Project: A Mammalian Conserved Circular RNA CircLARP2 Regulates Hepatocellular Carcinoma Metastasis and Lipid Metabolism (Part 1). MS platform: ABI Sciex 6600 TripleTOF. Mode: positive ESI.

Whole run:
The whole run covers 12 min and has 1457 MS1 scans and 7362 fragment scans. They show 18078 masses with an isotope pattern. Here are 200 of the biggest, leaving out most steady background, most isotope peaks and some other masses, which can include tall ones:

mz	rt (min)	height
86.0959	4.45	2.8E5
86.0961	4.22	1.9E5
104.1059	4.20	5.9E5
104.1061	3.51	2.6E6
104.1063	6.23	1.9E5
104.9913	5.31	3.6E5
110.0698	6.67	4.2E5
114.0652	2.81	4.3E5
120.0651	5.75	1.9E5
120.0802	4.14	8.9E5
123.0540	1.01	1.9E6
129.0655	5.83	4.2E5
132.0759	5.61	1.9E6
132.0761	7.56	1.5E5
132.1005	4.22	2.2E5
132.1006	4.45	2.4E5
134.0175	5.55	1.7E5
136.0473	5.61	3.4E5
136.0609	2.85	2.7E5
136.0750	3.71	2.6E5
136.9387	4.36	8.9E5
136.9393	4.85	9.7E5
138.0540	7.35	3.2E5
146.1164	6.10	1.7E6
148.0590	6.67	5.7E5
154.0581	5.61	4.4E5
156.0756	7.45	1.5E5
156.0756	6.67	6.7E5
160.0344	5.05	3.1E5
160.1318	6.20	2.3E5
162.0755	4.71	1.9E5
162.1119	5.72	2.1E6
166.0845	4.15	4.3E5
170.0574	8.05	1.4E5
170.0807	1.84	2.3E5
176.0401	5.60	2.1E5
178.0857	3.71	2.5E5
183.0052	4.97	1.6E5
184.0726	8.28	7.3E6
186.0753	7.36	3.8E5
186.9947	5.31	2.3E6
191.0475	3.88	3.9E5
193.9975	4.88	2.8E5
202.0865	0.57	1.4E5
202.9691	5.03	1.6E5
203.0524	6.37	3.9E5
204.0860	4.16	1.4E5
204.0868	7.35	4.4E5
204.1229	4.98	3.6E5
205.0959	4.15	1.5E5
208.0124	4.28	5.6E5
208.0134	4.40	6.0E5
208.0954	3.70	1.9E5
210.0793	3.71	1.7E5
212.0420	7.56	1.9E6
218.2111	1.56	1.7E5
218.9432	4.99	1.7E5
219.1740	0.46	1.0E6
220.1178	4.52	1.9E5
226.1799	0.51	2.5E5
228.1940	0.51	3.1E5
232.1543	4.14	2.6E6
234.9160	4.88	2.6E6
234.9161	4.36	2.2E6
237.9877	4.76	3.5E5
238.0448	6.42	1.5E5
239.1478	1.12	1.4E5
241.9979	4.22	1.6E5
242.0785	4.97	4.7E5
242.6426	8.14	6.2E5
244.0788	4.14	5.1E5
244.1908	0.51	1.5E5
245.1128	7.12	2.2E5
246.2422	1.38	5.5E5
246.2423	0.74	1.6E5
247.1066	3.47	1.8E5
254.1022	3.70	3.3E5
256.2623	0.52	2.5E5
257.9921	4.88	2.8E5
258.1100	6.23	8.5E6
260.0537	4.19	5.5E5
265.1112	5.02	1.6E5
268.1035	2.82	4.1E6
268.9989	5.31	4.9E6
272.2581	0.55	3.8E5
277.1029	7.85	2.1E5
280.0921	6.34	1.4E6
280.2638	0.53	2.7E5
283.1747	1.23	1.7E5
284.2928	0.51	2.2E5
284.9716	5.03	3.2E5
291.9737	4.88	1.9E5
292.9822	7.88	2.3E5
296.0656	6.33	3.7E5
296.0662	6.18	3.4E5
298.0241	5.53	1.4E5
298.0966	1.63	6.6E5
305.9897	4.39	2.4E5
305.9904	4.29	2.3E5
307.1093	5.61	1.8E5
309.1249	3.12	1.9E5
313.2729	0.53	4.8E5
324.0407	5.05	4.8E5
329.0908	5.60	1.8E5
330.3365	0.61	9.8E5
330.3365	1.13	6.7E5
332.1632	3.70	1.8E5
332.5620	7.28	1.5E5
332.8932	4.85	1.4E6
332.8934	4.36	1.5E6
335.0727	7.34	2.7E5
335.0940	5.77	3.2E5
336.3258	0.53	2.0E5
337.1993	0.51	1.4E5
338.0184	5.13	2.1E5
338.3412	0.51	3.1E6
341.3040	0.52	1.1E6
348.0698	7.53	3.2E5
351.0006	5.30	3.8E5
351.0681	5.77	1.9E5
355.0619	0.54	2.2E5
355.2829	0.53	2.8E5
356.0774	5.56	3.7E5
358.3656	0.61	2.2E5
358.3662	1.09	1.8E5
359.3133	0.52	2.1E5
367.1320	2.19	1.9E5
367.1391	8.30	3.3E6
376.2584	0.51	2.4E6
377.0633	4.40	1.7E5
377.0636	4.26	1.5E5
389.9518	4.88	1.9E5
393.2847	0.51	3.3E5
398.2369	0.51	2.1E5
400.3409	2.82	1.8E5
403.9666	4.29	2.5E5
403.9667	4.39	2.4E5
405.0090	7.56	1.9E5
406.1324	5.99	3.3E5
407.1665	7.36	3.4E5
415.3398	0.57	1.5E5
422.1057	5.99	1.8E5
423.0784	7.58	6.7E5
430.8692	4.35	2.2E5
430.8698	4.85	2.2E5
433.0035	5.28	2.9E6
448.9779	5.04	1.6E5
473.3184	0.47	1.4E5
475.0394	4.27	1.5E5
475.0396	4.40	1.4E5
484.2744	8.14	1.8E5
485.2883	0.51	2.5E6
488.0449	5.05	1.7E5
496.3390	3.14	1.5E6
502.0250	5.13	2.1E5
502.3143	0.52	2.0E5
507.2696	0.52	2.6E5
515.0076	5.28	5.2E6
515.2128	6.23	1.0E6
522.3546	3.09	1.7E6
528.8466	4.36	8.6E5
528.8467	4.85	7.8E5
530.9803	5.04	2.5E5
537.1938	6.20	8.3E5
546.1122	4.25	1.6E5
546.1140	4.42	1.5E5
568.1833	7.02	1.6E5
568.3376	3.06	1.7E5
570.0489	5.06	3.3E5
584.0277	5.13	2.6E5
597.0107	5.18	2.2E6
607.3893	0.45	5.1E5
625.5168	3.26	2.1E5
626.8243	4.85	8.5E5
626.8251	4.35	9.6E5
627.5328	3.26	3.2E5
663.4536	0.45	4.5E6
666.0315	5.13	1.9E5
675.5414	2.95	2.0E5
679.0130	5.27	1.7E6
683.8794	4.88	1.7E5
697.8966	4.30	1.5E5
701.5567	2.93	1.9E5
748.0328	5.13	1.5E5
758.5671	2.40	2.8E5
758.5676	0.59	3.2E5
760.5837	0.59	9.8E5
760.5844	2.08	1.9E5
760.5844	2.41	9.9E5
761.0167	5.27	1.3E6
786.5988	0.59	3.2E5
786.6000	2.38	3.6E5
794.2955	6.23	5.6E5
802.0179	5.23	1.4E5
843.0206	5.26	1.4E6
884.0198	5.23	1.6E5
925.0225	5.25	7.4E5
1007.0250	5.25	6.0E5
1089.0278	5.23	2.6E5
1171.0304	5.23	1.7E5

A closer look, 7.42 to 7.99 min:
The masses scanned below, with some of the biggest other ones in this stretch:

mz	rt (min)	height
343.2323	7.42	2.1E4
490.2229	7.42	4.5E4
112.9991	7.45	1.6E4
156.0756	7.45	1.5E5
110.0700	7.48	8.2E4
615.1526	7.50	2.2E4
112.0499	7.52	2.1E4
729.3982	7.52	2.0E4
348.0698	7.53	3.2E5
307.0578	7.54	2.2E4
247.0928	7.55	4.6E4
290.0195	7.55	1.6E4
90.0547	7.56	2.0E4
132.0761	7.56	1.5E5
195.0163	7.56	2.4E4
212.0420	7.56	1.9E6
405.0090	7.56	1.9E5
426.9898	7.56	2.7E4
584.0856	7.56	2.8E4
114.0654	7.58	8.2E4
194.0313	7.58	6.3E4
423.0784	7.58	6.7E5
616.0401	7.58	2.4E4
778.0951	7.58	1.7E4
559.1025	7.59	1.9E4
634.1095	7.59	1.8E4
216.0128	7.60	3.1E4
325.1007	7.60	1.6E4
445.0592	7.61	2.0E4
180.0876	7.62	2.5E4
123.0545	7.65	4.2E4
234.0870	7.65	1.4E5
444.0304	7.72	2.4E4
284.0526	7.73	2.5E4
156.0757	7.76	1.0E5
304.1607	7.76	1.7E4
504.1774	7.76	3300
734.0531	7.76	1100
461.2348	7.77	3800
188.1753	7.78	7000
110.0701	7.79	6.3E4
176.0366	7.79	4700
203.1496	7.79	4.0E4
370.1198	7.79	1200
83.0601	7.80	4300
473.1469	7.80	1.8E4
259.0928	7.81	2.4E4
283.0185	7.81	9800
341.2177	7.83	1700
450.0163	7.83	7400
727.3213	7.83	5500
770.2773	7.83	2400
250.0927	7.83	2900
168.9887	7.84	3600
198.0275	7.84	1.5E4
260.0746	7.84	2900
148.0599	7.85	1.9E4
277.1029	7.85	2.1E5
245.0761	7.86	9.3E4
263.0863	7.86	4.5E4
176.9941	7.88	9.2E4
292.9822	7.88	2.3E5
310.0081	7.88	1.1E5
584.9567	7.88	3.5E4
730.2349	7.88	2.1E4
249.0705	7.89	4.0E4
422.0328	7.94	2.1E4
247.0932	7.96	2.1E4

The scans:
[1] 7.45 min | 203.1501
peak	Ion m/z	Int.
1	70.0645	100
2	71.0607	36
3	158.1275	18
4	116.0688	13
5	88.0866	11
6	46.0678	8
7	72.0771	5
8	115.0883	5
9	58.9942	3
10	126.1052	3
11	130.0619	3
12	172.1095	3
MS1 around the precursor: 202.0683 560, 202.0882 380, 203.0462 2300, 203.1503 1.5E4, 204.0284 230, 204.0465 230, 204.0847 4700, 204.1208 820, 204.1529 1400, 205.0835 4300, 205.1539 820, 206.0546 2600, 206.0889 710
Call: Ion C8H19N4O2+, likely [M+H]+ of C8H18N4O2; structure open. Class: Carboxylic acids and derivatives.
Peak assignments:
  70.0645 = C4H8N+
  71.0607 = C3H7N2+
  88.0866 = C3H10N3+
  158.1275 = C7H16N3O+ loss of CH3NO

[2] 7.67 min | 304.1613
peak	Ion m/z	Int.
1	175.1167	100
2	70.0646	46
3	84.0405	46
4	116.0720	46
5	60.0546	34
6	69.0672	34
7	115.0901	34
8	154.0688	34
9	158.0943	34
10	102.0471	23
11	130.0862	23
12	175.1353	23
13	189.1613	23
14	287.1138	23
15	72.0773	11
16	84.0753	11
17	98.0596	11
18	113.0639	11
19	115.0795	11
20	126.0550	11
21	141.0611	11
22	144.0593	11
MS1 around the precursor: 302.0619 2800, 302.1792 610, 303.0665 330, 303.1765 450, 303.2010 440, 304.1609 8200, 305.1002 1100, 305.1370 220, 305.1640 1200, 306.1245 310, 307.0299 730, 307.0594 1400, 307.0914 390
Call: Low-mass fragments fit 116.0720 C5H10NO2+, 70.0646 C4H8N+. Often a marker: 70.0646 (proline immonium); isomers are possible.

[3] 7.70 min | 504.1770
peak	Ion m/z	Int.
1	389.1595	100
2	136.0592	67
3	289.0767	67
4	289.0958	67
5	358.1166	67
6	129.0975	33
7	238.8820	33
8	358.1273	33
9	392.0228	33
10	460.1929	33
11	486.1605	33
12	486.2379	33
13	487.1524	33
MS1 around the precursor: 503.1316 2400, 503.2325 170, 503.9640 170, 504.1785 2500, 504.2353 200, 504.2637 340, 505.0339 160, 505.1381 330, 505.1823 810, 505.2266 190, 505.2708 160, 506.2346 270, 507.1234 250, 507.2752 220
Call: Ion C18H31N3NaO12+, likely [M+Na]+ of C18H31N3O12; structure open. Another ion of the same compound would help confirm this.
Peak assignments:
  136.0592 = C4H10NO4+
  289.0767 = C8H17O11+
  460.1929 = C17H31N3NaO10+ loss of CO2
  487.1524 = C18H28N2NaO12+ loss of NH3

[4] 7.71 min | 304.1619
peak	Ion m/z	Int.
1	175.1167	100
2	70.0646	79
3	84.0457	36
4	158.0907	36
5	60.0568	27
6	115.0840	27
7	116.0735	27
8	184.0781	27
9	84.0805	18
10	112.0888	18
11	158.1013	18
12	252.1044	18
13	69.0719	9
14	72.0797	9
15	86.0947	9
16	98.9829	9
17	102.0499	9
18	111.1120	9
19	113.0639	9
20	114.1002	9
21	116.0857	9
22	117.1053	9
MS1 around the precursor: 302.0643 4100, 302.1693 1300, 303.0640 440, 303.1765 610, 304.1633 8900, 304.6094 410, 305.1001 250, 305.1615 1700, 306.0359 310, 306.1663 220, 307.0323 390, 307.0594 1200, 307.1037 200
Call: Low-mass fragments fit 86.0947 C5H12N+, 84.0805 C5H10N+, 84.0457 C4H6NO+, 72.0797 C4H10N+, 70.0646 C4H8N+. Often a marker: 84.0805 (lysine or pipecolate immonium), 84.0457 (glutamate or glutamine fragment), 70.0646 (proline immonium); isomers are possible.

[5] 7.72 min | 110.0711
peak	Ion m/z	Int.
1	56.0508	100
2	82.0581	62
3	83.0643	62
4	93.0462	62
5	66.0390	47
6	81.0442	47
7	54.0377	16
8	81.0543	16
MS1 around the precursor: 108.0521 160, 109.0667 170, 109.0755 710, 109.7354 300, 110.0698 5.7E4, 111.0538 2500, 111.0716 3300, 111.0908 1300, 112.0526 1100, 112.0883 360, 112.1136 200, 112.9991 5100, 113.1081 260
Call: The ion is C5H8N3+. May be an in-source fragment.
Peak assignments:
  56.0508 = C3H6N+ loss of C2H2N2
  81.0442 = C4H5N2+ loss of CH3N
  93.0462 = C5H5N2+ loss of NH3

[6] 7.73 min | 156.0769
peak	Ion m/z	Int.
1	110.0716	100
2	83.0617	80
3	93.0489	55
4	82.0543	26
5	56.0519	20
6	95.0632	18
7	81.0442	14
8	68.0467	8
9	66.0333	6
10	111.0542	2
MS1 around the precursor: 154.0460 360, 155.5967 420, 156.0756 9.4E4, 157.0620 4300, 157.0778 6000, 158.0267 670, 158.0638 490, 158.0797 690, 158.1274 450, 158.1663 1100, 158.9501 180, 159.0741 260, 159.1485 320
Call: [M+H]+, C6H9N3O2, NC(Cc1cnc[nH]1)C(=O)O, histidine [level 2]. Class: Organic acids and derivatives / Carboxylic acids and derivatives.
Peak assignments:
  66.0333 = C4H4N+ loss of C2H6N2O2
  81.0442 = C4H5N2+ loss of C2H5NO2
  83.0617 = C4H7N2+ loss of C2H3NO2
  110.0716 = C5H8N3+ histidine immonium

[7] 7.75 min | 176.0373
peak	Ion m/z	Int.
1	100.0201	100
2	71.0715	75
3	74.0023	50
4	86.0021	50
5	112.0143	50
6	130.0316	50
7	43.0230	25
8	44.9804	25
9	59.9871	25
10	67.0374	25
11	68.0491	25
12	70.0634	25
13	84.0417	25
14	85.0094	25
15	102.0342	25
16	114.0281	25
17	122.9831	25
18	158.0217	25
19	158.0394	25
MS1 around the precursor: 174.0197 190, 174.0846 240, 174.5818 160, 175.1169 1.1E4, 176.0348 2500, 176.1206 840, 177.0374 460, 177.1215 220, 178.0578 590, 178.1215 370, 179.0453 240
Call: Tentative composition C6H10NO3S+. This spectrum alone may not be enough to confirm it.
Candidates for C6H9NO3S [M+H]+, with the chance of each:
  2-acetyl-1,3-thiazolidine-4-carboxylic acid, CC(=O)C1NC(C(=O)O)CS1 22%
  not listed 78%
Peak assignments:
  44.9804 = CHS+
  68.0491 = C4H6N+
  85.0094 = C4H5S+ loss of C2H5NO3
  100.0201 = C4H6NS+ loss of C2H4O3
  130.0316 = C5H8NOS+ loss of CH2O2

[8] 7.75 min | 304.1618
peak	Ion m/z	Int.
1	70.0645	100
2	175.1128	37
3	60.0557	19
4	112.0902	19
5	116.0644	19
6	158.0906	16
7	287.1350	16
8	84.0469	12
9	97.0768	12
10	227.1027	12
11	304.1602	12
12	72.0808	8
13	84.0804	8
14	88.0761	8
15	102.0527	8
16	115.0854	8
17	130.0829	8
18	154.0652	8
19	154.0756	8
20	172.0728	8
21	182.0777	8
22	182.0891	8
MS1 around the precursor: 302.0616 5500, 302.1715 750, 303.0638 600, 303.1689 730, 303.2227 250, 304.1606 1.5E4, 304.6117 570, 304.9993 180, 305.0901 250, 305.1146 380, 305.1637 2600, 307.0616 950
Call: Precursor loses NH3 to 287.1350. Low-mass fragments fit 115.0854 C5H11N2O+, 97.0768 C5H9N2+, 88.0761 C4H10NO+, 84.0804 C5H10N+, 72.0808 C4H10N+, 70.0645 C4H8N+. Often a marker: 70.0645 (proline immonium); isomers are possible.

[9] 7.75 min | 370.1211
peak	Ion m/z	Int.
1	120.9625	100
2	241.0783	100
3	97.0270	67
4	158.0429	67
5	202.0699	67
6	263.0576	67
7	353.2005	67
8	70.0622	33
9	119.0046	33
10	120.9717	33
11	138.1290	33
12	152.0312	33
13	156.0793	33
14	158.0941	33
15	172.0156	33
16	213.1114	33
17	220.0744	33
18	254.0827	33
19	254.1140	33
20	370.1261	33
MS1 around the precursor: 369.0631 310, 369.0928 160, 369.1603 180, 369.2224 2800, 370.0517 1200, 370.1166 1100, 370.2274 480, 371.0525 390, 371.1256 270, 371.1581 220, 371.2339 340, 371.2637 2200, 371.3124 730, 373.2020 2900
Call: Level 4: C16H20FN3O4S | [M+H]+.
Peak assignments:
  138.1290 = C9H16N+
  158.0429 = C7H9FNS+
  370.1261 = C16H21FN3O4S+ precursor

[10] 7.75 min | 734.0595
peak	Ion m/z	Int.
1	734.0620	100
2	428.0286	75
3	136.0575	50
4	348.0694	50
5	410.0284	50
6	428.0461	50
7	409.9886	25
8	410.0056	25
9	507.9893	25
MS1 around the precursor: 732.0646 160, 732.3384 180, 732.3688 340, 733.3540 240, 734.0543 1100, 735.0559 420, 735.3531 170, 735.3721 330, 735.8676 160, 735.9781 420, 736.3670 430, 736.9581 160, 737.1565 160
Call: Ion C19H27N7O18P3+, likely [M+H]+ of C19H26N7O18P3; structure open. The spectrum may be mixed.
Candidates for C19H26N7O18P3 [M+H]+, with the chance of each:
  Nc1ncnc2c1ncn2C1OC(COP(=O)(O)OP(=O)(O)OP(=O)(O)OCC2OC(n3ccc(=O)[nH]c3=O)C(O)C2O)C(O)C1O 17%
  Nc1ncnc2c1ncn2C1OC(CO)C(OP(=O)(O)OP(=O)(O)OP(=O)(O)OCC2OC(n3ccc(=O)[nH]c3=O)C(O)C2O)C1O 6%
  not listed 77%

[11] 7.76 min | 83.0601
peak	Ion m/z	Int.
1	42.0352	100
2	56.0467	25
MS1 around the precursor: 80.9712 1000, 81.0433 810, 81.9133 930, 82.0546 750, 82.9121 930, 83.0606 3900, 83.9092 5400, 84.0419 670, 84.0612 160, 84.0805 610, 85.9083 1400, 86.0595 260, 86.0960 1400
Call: The ion is C4H7N2+.
Peak assignments:
  42.0352 = C2H4N+ loss of C2H3N

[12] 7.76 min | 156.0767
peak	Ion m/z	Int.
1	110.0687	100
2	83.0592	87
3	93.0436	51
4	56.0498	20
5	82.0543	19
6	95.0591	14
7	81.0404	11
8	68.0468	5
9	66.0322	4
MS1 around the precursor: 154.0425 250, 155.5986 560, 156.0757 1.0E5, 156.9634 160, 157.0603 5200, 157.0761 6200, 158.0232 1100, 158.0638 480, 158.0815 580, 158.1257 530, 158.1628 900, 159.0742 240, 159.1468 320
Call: [M+H]+ of histidine (C6H9N3O2); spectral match. NC(Cc1cnc[nH]1)C(=O)O. Belongs to Organic acids and derivatives / Carboxylic acids and derivatives.
Peak assignments:
  56.0498 = C3H6N+
  66.0322 = C4H4N+ loss of C2H6N2O2
  83.0592 = C4H7N2+ loss of C2H3NO2
  93.0436 = C5H5N2+ loss of CH5NO2
  95.0591 = C5H7N2+ loss of CH3NO2

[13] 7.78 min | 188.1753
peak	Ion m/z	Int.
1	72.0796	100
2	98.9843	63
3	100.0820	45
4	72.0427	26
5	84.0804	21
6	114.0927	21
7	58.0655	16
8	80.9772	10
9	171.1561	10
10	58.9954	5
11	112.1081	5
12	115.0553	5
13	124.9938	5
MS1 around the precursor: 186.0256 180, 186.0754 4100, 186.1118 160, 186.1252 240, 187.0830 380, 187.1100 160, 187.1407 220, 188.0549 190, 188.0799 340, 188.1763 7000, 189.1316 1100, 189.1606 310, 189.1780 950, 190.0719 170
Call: Tentatively N8-Acetylspermidine, CC(=O)NCCCCNCCCN or a related isomer (C9H21N3O, [M+H]+). Class: Carboximidic acids and derivatives. A better scan would help confirm this.
Peak assignments:
  58.0655 = C3H8N+
  72.0796 = C4H10N+
  84.0804 = C5H10N+
  114.0927 = C6H12NO+ loss of C3H10N2

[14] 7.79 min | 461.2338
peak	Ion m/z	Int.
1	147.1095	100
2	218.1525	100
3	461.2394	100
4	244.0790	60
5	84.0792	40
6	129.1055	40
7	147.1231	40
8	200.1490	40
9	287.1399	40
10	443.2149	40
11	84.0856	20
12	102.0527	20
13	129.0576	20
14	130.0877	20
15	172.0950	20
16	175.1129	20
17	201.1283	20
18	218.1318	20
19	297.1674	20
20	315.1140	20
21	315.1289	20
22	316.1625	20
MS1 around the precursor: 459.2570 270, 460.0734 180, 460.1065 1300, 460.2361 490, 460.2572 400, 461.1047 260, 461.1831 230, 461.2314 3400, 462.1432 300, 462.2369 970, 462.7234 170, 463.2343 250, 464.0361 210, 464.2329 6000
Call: Low-mass fragments fit 147.1231 C5H15N4O+, 130.0877 C6H12NO2+, 84.0792 C5H10N+. Often a marker: 84.0792 (lysine or pipecolate immonium); isomers are possible.

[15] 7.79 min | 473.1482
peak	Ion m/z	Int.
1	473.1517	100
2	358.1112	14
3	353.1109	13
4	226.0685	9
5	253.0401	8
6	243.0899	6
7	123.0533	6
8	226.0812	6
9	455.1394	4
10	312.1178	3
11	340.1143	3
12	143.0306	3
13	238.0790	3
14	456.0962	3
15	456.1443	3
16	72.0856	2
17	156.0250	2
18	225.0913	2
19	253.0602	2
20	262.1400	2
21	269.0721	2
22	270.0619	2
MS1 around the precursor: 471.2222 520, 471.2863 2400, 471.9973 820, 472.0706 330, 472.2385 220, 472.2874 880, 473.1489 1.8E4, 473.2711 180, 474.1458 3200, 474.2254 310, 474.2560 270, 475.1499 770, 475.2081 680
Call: Precursor loses H2O to 455.1394.

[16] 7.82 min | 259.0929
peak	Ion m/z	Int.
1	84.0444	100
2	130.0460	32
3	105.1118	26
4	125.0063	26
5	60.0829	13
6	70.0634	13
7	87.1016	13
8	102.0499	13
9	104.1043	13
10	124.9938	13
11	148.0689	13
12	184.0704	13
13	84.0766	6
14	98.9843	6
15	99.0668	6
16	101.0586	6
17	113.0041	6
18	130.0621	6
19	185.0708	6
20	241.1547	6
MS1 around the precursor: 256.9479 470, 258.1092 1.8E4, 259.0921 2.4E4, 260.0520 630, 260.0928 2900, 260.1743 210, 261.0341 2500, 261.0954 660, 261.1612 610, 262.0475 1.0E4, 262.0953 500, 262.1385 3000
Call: Tentatively .gamma.-Glutamyl-L-glutamic Acid, NC(CCC(=O)NC(CCC(=O)O)C(=O)O)C(=O)O or a related isomer (C10H16N2O7, [M+H-H2O]+). Another ion of the same compound would help confirm this.
Peak assignments:
  84.0444 = C4H6NO+
  101.0586 = C5H9O2+

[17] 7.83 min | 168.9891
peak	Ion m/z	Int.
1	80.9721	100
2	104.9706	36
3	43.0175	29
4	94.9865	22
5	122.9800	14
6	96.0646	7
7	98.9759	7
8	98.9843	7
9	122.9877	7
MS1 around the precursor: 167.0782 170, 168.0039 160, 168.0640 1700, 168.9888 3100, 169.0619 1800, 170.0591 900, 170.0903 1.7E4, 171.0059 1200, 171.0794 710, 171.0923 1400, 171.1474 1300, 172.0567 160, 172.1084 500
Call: Ion C3H6O6P+, likely [M+H]+ of C3H5O6P; structure open.
Candidates for C3H5O6P [M+H]+, with the chance of each:
  Phosphoenolpyruvate, C=C(OP(=O)(O)O)C(=O)O 26%
  Phosphonopyruvate, O=C(O)C(=O)CP(=O)(O)O 15%
  [(2R)-2-carboxy-2-hydroxyethoxy]-oxido-oxophosphanium, O=C(O)C(O)COP(=O)=O 3%
  not listed 56%
Peak assignments:
  43.0175 = C2H3O+
  80.9721 = H2O3P+ loss of C3H4O3
  98.9843 = H4O4P+ loss of C3H2O2

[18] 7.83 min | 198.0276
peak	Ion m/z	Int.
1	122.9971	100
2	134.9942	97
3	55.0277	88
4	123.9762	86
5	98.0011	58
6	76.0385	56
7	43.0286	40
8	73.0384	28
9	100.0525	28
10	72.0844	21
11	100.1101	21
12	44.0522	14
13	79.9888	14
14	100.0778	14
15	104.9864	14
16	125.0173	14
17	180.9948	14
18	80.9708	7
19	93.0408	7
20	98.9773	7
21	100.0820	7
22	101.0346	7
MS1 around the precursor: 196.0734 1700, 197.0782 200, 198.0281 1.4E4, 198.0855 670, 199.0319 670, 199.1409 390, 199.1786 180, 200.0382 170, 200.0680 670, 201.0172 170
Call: Precursor loses C2H5NO2 to 122.9971. Low-mass fragments fit 76.0385 C2H6NO2+, 73.0384 C2H5N2O+, 55.0277 C2H3N2+.

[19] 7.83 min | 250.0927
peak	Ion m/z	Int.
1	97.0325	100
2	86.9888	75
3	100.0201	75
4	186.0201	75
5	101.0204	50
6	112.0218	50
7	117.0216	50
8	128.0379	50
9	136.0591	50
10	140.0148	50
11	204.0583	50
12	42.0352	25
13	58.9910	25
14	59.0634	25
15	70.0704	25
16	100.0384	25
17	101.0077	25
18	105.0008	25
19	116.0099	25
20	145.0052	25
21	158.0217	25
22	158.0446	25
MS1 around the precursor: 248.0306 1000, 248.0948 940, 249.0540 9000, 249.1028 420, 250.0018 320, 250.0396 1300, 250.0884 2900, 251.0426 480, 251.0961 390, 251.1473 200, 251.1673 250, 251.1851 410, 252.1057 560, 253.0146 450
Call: Tentative composition C10H12N5O3+. A better scan would help confirm this. Some main peaks are unassigned, so the spectrum may be mixed.

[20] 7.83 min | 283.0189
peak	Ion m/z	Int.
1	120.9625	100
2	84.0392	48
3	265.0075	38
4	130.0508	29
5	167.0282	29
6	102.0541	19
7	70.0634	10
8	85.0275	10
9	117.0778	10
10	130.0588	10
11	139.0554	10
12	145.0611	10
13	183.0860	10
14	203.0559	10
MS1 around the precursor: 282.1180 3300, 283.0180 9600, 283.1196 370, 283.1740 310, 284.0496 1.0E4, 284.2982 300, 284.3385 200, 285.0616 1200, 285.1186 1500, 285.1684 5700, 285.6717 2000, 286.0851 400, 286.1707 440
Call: Ion C6H13NaO9P+, likely [M+Na]+ of C6H13O9P; structure open. Some main peaks are unassigned, so the spectrum may be mixed.

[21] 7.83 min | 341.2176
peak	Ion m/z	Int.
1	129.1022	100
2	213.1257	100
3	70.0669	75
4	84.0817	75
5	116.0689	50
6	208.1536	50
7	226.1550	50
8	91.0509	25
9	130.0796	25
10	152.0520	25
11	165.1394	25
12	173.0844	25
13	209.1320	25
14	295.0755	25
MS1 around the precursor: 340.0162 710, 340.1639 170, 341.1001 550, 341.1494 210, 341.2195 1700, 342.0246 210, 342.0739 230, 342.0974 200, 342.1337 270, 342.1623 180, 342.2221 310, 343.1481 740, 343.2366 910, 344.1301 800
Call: Tentatively Lys-Pro-Pro, NCCCCC(N)C(=O)N1CCCC1C(=O)N1CCCC1C(=O)O or a related isomer (C16H28N4O4, [M+H]+).
Peak assignments:
  84.0817 = C5H10N+
  91.0509 = C2H7N2O2+
  129.1022 = C6H13N2O+
  165.1394 = C10H17N2+
  208.1536 = C9H22NO4+
  226.1550 = C11H20N3O2+

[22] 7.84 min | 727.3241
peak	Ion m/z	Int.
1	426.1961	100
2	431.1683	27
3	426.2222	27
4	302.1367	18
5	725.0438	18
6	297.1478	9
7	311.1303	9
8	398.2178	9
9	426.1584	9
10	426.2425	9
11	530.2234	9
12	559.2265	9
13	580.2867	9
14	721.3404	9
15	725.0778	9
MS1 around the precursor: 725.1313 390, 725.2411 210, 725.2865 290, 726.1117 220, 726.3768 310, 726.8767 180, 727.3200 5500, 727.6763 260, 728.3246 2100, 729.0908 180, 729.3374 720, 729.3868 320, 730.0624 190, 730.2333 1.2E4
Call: No annotation.

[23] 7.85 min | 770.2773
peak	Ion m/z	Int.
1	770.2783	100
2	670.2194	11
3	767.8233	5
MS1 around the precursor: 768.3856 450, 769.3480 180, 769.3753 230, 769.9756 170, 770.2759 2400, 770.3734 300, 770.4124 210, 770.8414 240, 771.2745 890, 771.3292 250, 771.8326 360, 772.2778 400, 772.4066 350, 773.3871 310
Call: Tentative composition C28H49N3NaO20+. Another ion of the same compound would help confirm this.

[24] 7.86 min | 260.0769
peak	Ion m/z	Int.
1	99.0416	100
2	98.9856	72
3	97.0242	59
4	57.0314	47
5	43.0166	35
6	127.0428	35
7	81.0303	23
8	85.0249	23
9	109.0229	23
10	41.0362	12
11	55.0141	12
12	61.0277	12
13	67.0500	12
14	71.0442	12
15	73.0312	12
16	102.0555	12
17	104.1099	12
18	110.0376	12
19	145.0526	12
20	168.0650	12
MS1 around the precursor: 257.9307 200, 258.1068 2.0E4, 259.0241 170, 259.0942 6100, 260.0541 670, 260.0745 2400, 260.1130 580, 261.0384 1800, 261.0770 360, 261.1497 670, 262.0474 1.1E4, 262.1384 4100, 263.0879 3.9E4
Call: The ion is C10H14NO7+. Another ion of the same compound would help confirm this. Some main peaks are unassigned, so the spectrum may be mixed.

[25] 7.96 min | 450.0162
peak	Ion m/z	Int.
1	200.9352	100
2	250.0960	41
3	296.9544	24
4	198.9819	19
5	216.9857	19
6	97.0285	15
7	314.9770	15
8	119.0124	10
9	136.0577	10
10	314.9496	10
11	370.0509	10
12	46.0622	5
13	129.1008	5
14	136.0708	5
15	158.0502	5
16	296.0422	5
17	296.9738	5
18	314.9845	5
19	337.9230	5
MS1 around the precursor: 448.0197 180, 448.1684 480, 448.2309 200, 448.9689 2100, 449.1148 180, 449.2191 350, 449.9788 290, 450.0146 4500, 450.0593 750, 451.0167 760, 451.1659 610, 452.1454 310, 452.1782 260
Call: Likely Adenosine 5'-diphosphate, Nc1ncnc2c1ncn2C1OC(COP(=O)(O)OP(=O)(O)O)C(O)C1O (C10H15N5O10P2, [M+Na]+). Class: Purine nucleotides.
Candidates for C10H15N5O10P2 [M+Na]+, with the chance of each:
  Adenosine 5'-diphosphate, Nc1ncnc2c1ncn2C1OC(COP(=O)(O)OP(=O)(O)O)C(O)C1O 75%
  not listed 25%
Peak assignments:
  97.0285 = C5H5O2+
  136.0708 = C3H10N3O3+
  370.0509 = C10H14N5NaO7P+ loss of HPO3

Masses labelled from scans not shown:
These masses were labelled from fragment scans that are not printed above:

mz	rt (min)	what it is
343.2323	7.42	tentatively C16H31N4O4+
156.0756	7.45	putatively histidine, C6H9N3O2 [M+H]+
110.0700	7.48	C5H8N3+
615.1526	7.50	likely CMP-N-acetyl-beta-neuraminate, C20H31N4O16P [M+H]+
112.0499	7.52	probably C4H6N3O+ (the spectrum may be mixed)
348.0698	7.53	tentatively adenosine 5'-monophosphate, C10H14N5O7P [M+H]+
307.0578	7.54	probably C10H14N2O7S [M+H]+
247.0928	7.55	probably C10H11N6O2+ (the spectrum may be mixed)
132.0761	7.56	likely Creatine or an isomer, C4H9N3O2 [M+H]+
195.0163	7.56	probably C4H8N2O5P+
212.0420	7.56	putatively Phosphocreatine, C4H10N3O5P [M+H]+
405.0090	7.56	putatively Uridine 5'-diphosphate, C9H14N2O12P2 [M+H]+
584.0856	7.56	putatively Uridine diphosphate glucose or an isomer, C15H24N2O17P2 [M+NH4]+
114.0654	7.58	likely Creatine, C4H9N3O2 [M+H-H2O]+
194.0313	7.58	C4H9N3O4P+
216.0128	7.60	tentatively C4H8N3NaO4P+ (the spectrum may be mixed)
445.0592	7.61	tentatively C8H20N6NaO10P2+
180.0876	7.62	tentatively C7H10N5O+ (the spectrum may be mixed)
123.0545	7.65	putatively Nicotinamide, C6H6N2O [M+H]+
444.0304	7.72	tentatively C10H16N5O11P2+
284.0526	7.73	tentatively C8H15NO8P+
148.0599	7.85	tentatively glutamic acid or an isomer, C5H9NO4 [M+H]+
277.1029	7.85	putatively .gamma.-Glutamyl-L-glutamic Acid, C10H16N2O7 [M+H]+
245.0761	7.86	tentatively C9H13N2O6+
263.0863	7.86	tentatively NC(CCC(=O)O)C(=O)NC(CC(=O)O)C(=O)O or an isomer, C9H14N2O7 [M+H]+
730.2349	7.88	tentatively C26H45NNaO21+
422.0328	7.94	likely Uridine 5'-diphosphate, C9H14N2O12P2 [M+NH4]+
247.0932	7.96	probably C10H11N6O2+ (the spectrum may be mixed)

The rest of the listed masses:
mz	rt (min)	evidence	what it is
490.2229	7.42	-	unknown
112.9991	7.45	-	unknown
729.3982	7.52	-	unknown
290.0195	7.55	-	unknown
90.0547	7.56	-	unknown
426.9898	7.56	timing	probably [M+Na]+ of the molecule that gives 405.0090 (putatively Uridine 5'-diphosphate)
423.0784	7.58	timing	probably [2M+H]+ of the molecule that gives 212.0420 (putatively Phosphocreatine)
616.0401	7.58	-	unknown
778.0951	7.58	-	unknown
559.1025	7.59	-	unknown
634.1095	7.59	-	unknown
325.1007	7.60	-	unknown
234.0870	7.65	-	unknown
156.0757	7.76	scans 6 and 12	putatively histidine, C6H9N3O2 [M+H]+
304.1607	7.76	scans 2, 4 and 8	unknown
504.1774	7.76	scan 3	probably C18H31N3O12 [M+Na]+
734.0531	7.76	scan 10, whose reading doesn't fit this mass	unknown
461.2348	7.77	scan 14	unknown
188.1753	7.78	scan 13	tentatively N8-Acetylspermidine or an isomer, C9H21N3O [M+H]+
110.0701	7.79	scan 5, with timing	C5H8N3+, probably an in-source fragment of the molecule that gives 156.0757 (putatively histidine)
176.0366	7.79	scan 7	tentatively C6H10NO3S+
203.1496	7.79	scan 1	probably C8H18N4O2 [M+H]+
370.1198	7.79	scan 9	probably C16H20FN3O4S [M+H]+
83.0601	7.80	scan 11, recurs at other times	C4H7N2+ (perhaps background, or a peak's tail)
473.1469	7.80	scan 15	unknown
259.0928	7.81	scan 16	tentatively .gamma.-Glutamyl-L-glutamic Acid or an isomer, C10H16N2O7 [M+H-H2O]+
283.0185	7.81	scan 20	probably C6H13O9P [M+Na]+ (the spectrum may be mixed)
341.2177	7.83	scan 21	tentatively Lys-Pro-Pro or an isomer, C16H28N4O4 [M+H]+
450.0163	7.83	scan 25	likely Adenosine 5'-diphosphate, C10H15N5O10P2 [M+Na]+
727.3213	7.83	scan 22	unknown
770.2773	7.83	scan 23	tentatively C28H49N3NaO20+
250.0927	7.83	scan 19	tentatively C10H12N5O3+ (the spectrum may be mixed)
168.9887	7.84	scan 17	probably C3H5O6P [M+H]+
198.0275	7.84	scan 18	unknown
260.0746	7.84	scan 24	probably C10H14NO7+ (the spectrum may be mixed)
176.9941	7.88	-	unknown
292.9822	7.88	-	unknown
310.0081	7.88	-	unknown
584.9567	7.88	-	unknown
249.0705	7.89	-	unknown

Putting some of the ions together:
- At 7.56 min, 2 masses probably come from one molecule, putatively Phosphocreatine (C4H10N3O5P): 212.0420 [M+H]+ and 423.0784 [2M+H]+.
- At 7.56 min, 2 masses probably come from one molecule, putatively Uridine 5'-diphosphate (C9H14N2O12P2): 405.0090 [M+H]+ and 426.9898 [M+Na]+.
- At 7.76 min, 2 masses probably come from one molecule, putatively histidine (C6H9N3O2): 156.0757 [M+H]+ and 110.0701 fragment.